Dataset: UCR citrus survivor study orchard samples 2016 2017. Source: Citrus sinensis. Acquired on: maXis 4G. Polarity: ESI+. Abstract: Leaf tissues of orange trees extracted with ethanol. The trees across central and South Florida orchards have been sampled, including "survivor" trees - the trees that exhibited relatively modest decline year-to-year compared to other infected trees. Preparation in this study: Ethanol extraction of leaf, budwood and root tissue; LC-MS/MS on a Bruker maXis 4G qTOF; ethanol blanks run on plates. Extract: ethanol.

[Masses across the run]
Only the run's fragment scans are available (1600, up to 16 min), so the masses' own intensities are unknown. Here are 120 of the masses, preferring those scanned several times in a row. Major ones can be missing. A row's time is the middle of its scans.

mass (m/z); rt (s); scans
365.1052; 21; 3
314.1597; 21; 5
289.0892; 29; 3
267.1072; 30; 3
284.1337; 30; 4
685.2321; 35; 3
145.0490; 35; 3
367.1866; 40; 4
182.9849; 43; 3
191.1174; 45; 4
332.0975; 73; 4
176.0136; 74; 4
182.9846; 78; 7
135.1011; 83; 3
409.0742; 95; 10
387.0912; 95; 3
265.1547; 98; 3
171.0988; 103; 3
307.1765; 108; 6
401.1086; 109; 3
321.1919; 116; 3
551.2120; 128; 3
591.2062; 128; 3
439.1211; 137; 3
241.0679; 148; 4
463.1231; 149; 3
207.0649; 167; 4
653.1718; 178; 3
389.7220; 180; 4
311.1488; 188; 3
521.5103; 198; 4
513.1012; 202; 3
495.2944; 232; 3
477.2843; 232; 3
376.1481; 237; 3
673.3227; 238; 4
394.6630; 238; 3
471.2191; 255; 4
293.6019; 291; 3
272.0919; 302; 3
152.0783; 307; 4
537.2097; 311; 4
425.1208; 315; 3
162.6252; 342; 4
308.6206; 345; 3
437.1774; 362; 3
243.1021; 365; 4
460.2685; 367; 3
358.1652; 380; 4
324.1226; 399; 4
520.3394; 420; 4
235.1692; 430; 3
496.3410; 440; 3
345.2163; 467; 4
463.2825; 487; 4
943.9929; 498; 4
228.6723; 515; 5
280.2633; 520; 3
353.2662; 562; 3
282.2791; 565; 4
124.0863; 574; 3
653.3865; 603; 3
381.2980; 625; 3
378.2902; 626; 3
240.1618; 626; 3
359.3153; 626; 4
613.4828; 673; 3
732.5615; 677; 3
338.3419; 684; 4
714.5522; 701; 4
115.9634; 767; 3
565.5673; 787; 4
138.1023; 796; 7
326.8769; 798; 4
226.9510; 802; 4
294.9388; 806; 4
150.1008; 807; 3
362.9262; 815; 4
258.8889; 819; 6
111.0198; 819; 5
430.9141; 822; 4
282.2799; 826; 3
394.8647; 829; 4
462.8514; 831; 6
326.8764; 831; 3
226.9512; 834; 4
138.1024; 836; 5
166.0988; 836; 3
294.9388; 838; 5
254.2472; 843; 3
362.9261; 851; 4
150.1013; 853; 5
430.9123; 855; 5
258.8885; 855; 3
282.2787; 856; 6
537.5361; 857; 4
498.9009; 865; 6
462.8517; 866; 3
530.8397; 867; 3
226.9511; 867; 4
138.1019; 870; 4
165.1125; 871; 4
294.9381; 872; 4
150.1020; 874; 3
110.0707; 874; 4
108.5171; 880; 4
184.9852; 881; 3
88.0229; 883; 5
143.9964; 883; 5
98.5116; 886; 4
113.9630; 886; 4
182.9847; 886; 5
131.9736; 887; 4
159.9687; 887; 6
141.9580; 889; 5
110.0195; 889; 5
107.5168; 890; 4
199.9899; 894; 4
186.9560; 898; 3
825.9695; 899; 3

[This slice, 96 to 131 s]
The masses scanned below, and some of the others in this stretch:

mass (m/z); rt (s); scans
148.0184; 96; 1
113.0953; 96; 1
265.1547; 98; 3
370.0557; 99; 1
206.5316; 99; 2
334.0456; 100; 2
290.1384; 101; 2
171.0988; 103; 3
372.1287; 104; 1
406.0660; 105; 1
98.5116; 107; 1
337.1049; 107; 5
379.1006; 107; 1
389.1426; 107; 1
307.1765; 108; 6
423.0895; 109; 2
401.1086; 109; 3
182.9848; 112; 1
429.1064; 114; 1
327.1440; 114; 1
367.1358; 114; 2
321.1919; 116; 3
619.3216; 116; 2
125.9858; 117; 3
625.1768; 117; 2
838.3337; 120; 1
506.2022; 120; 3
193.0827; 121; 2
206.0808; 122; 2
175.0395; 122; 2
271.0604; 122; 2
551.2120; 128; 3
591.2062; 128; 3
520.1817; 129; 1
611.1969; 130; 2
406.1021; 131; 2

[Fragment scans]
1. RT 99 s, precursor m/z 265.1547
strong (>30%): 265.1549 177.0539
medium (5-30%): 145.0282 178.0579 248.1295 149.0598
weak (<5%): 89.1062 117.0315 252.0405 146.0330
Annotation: Feruloylputrescine, C14H20N2O3, [M+H]+, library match (level 2). SMILES COc1cc(C=CC(=O)NCCCCN)ccc1O. (Phenylpropanoids and polyketides > Cinnamic acids and derivatives).
Peak formulas, by exact mass: 265.1549 = precursor; 248.1295 = C14H18NO3+; 177.0539 = C10H9O3+ feruloyl acylium; 149.0598 = C9H9O2+; 145.0282 = C9H5O2+; 89.1062 = C4H13N2+

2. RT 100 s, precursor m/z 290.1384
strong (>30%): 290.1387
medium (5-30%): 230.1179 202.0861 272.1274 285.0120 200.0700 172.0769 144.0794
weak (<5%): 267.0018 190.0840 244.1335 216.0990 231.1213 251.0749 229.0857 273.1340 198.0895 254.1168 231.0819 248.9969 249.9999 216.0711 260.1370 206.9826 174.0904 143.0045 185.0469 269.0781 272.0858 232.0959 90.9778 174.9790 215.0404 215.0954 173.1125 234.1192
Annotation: Ion C16H20NO4+, likely [M+H]+ of C16H19NO4; structure open. Confidence 0.93. Class: Quinolines and derivatives.
Peak formulas, by exact mass: 290.1387 = precursor; 272.1274 = C16H18NO3+; 254.1168 = C16H16NO2+; 244.1335 = C15H18NO2+; 232.0959 = C13H14NO3+; 230.1179 = C14H16NO2+; 229.0857 = C14H13O3+; 202.0861 = C12H12NO2+; 200.0700 = C12H10NO2+; 198.0895 = C13H12NO+; 174.0904 = C11H12NO+; 172.0769 = C11H10NO+; 144.0794 = C10H10N+

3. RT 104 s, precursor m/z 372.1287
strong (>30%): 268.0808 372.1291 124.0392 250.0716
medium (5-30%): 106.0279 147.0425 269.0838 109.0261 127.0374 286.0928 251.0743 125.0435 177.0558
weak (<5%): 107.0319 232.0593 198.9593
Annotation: Ion C16H22NO9+, likely [M+H]+ of C16H21NO9; structure open. Confidence 0.97.
Ranked candidates for C16H21NO9 [M+H]+: CC(C)(OC1OC(COC(=O)c2cccnc2)C(O)C(O)C1O)C(=O)O (in silico): 0.13; something else: 0.87
Peak formulas, by exact mass: 372.1291 = precursor; 286.0928 = C12H16NO7+; 268.0808 = C12H14NO6+; 250.0716 = C12H12NO5+; 177.0558 = C10H9O3+; 147.0425 = C9H7O2+; 127.0374 = C6H7O3+; 124.0392 = C6H6NO2+; 106.0279 = C6H4NO+

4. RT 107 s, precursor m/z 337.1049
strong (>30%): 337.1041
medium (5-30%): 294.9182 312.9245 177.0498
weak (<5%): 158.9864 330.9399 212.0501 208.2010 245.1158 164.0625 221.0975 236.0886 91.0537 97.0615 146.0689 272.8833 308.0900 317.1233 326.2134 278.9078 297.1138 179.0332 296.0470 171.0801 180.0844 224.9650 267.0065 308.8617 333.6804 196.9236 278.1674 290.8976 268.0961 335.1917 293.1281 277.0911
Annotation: Best ion formula, uncertain: C18H18NaO5+. A better scan would help confirm this.

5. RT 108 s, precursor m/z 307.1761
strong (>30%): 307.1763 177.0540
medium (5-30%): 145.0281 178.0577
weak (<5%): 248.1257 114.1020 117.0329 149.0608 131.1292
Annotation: C15H22N4O3, [M+H]+: Feruloyl agmatine or an isomer (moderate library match). COc1cc(C=CC(=O)NCCCCN=C(N)N)ccc1O. Class: Phenylpropanoids and polyketides > Cinnamic acids and derivatives.
Peak formulas, by exact mass: 307.1763 = precursor; 177.0540 = C10H9O3+; 149.0608 = C9H9O2+; 145.0281 = C9H5O2+; 131.1292 = C5H15N4+; 117.0329 = C8H5O+; 114.1020 = C5H12N3+

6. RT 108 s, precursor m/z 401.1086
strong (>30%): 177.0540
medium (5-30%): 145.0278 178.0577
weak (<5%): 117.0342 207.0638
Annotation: Ion C17H21O11+, likely [M+H]+ of C17H20O11; structure open. Confidence 0.96.
Peak formulas, by exact mass: 177.0540 = C10H9O3+; 145.0278 = C9H5O2+; 117.0342 = C8H5O+

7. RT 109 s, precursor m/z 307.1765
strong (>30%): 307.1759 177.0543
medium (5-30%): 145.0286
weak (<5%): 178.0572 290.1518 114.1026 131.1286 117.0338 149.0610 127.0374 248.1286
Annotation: C15H22N4O3, [M+H]+: Feruloyl agmatine or an isomer (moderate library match). c1cc(O)c(OC)cc1C=CC(=O)NCCCCN=C(N)N. Class: Phenylpropanoids and polyketides > Cinnamic acids and derivatives.
Peak formulas, by exact mass: 307.1759 = precursor; 290.1518 = C15H20N3O3+; 248.1286 = C14H18NO3+; 177.0543 = C10H9O3+; 145.0286 = C9H5O2+; 131.1286 = C5H15N4+; 117.0338 = C8H5O+; 114.1026 = C5H12N3+

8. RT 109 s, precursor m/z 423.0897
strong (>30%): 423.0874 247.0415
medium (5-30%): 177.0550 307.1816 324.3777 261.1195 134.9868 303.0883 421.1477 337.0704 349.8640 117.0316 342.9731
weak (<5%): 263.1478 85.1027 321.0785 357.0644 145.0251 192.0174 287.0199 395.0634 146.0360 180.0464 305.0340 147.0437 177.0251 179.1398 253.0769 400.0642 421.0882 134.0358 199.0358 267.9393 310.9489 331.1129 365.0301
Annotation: Appears at about the same time as scan 6, and the two masses fit one molecule, C17H20O11, as [M+H]+ there and [M+Na]+ here. The ion is then C17H20NaO11+.

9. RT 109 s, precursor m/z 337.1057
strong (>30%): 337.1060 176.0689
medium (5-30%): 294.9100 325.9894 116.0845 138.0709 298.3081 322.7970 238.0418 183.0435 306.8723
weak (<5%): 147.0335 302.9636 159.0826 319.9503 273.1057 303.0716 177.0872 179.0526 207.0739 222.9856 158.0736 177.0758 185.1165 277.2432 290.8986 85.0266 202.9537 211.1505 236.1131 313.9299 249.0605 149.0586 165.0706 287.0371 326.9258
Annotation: Best ion formula, uncertain: C18H18NaO5+. A better scan would help confirm this.

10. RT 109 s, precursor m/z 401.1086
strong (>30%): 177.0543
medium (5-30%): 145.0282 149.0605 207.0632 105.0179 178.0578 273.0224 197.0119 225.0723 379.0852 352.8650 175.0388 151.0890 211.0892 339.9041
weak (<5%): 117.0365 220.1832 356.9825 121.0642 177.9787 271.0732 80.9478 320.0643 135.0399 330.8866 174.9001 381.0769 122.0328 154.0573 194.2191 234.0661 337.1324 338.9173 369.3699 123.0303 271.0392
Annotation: Best ion formula, uncertain: C17H21O11+. Confidence 0.60.
Ranked candidates for C17H20O11 [M+H]+: COc1cc(C=CC(=O)OC(C(=O)O)C(O)C(OC)C(O)C(=O)O)ccc1O: 0.14; something else: 0.86
Peak formulas, by exact mass: 273.0224 = C10H9O9+; 207.0632 = C11H11O4+; 177.0543 = C10H9O3+; 175.0388 = C10H7O3+; 149.0605 = C9H9O2+; 145.0282 = C9H5O2+; 121.0642 = C8H9O+; 105.0179 = C3H5O4+

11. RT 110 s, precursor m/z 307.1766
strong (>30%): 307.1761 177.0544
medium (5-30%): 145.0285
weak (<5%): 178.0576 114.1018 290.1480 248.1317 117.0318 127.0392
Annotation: Level 3: C15H22N4O3 | [M+H]+ | Feruloyl agmatine or isomer | COc1cc(C=CC(=O)NCCCCN=C(N)N)ccc1O. Compound class: Cinnamic acids and derivatives.
Peak formulas, by exact mass: 307.1761 = precursor; 290.1480 = C15H20N3O3+; 177.0544 = C10H9O3+; 145.0285 = C9H5O2+; 114.1018 = C5H12N3+

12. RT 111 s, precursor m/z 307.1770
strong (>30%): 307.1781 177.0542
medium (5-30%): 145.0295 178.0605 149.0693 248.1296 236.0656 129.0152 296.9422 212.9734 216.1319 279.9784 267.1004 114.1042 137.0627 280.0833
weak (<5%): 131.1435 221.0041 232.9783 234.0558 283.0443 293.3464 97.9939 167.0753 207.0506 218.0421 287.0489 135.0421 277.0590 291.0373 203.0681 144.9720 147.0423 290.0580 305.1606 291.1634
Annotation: Ion C15H23N4O3+, likely [M+H]+ of C15H22N4O3; structure open. Confidence 0.83. Class: Cinnamic acids and derivatives.
Ranked candidates for C15H22N4O3 [M+H]+: Feruloyl agmatine, COc1cc(C=CC(=O)NCCCCNC(=N)N)ccc1O: 0.41; something else: 0.59
Peak formulas, by exact mass: 307.1781 = precursor; 248.1296 = C14H18NO3+; 207.0506 = C8H7N4O3+; 177.0542 = C10H9O3+; 149.0693 = C8H9N2O+; 145.0295 = C9H5O2+; 131.1435 = C8H19O+

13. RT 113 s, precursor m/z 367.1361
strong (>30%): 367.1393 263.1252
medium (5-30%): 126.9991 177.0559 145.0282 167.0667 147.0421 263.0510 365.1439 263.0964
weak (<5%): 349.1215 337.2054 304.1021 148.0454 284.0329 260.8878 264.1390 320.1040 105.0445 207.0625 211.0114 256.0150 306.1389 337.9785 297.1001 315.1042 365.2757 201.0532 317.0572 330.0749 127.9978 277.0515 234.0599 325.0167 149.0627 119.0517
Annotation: Best ion formula, uncertain: C16H24NaO8+. Confidence 0.63.
Peak formulas, by exact mass: 367.1393 = precursor; 263.0510 = C11H12NaO6+; 207.0625 = C9H12NaO4+; 177.0559 = C10H9O3+; 167.0667 = C7H12NaO3+; 147.0421 = C7H8NaO2+; 145.0282 = C9H5O2+; 126.9991 = C3H4NaO4+

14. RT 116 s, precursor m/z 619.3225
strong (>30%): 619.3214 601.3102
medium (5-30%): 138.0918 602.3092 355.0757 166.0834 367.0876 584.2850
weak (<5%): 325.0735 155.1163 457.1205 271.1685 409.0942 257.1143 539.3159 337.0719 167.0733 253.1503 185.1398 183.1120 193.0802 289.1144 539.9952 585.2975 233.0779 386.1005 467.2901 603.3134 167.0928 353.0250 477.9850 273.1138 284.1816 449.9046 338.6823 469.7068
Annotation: Precursor loses H2O to 601.3102, H2O + NH3 to 584.2850. No confident formula. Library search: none.

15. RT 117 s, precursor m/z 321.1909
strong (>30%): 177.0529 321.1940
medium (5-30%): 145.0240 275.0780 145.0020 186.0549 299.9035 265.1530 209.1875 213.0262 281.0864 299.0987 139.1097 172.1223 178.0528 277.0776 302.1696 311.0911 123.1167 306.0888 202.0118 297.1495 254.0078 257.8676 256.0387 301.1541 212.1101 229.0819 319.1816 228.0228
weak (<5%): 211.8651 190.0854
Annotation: Ion C16H25N4O3+, likely [M+H]+ of C16H24N4O3; structure open. A better scan would help confirm this. Confidence 0.80.
Ranked candidates for C16H24N4O3 [M+H]+: COc1cc(C=CC(=O)NCCCCCNC(=N)N)ccc1O (in silico): 0.16; something else: 0.84
Peak formulas, by exact mass: 321.1940 = precursor; 265.1530 = C14H21N2O3+; 190.0854 = C11H12NO2+; 123.1167 = C9H15+

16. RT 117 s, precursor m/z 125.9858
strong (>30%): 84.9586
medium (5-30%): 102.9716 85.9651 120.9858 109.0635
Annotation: Reads as calcium adduct ion (CaC3H4NO2+). Confidence 0.65.

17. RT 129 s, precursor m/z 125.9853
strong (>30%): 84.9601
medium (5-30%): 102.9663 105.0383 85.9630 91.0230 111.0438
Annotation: Reads as calcium adduct ion (CaC3H4NO2+). Confidence 0.65.

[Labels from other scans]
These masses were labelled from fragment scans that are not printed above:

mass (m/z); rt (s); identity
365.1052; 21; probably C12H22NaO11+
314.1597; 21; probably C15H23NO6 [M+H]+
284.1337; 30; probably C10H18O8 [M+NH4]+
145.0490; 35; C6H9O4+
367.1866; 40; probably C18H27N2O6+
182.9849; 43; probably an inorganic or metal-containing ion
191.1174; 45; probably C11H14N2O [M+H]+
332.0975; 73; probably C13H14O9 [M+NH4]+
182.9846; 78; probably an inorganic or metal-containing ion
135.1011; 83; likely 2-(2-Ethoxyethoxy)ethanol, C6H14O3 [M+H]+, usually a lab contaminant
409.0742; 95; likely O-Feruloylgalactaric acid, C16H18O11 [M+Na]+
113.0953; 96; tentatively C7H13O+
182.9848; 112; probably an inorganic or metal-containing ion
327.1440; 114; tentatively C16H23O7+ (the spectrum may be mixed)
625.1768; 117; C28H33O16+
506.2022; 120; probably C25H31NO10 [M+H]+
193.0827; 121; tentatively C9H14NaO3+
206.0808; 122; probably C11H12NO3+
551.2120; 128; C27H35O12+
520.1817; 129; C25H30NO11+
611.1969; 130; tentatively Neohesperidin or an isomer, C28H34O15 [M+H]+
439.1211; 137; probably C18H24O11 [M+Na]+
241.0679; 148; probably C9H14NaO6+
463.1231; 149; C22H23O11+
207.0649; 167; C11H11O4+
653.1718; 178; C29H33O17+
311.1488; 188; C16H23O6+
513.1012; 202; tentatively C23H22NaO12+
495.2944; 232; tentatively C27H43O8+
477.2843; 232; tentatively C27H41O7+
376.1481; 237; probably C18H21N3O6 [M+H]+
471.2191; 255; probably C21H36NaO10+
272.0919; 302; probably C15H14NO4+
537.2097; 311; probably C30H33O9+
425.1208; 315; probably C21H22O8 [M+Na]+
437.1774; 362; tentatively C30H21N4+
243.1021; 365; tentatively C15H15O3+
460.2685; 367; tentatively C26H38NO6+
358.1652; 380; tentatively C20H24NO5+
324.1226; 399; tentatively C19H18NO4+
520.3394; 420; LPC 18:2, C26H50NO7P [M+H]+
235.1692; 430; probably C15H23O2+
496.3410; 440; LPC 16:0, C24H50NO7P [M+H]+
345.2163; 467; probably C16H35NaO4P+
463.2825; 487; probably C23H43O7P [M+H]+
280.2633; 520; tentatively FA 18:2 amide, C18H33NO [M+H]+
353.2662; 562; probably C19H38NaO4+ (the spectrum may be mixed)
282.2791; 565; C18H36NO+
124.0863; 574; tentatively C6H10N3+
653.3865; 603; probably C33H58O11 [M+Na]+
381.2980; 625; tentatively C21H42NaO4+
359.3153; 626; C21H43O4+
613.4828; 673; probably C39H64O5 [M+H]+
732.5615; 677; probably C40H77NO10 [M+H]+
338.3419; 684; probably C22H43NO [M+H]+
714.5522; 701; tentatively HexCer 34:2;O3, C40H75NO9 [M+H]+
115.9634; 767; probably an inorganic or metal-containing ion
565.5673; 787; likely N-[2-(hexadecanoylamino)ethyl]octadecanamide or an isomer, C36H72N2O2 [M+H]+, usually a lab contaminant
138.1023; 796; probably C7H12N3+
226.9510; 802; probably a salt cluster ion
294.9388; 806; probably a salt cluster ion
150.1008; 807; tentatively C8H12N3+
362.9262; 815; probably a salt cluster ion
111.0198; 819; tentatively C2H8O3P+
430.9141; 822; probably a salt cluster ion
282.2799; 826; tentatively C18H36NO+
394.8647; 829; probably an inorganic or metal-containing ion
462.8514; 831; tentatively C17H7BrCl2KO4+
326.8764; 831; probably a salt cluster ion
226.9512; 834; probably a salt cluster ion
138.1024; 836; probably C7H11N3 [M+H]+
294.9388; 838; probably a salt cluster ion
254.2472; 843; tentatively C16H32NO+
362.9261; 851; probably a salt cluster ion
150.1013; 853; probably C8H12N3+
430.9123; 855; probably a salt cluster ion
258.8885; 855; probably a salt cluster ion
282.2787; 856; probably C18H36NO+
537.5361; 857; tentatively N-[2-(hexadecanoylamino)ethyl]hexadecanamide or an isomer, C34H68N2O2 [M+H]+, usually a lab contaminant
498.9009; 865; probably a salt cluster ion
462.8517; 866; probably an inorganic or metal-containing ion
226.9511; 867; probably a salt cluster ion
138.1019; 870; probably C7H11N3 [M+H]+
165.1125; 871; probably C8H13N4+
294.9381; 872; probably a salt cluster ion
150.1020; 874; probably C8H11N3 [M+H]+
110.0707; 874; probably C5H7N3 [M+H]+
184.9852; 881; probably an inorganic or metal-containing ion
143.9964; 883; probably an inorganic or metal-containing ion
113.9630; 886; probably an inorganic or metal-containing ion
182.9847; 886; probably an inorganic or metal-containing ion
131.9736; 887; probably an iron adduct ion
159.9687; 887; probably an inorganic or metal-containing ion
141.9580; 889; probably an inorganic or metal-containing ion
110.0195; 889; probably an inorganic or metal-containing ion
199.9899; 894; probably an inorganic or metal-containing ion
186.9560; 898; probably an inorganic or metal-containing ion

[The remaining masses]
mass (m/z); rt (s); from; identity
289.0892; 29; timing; probably [M+Na]+ of the molecule that gives 284.1337 (C10H18O8)
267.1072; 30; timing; probably [M+H]+ of the molecule that gives 284.1337 (C10H18O8)
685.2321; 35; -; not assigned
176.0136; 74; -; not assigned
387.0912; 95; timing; probably [M+H]+ of the molecule that gives 409.0742 (likely O-Feruloylgalactaric acid)
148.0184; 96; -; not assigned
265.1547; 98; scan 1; putatively Feruloylputrescine, C14H20N2O3 [M+H]+
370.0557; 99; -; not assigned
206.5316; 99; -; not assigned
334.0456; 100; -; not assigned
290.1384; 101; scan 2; probably C16H19NO4 [M+H]+
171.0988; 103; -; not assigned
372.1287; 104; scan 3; probably C16H21NO9 [M+H]+
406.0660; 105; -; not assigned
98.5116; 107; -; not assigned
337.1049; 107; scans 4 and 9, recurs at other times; tentatively C18H18NaO5+ (perhaps background, or a peak's tail)
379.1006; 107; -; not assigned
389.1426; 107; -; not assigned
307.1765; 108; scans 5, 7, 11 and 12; tentatively Feruloyl agmatine or an isomer, C15H22N4O3 [M+H]+
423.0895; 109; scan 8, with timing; probably [M+Na]+ of the molecule that gives 401.1086 (C17H20O11)
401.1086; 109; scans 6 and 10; probably C17H20O11 [M+H]+
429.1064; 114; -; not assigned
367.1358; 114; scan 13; tentatively C16H24NaO8+
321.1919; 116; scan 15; probably C16H24N4O3 [M+H]+
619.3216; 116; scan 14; not assigned
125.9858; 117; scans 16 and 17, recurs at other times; probably a calcium adduct ion (perhaps background, or a peak's tail)
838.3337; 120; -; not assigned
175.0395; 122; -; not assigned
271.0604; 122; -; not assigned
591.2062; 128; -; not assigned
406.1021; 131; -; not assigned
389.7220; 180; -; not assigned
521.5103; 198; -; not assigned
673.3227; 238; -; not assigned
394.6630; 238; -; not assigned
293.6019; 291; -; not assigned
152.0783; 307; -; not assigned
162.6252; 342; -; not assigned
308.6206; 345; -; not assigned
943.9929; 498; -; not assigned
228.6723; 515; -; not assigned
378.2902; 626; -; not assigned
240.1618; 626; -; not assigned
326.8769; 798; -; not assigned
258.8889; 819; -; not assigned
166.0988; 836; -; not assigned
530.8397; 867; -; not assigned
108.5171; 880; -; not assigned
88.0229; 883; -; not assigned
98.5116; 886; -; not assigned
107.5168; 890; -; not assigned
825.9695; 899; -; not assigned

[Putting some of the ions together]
- At 30 s, 3 masses probably come from one molecule, C10H18O8: 284.1337 [M+NH4]+, 267.1072 [M+H]+ and 289.0892 [M+Na]+.
- At 95 s, 2 masses probably come from one molecule, likely O-Feruloylgalactaric acid (C16H18O11): 409.0742 [M+Na]+ and 387.0912 [M+H]+.
- At 109 s, 2 masses probably come from one molecule, C17H20O11: 401.1086 [M+H]+ and 423.0895 [M+Na]+.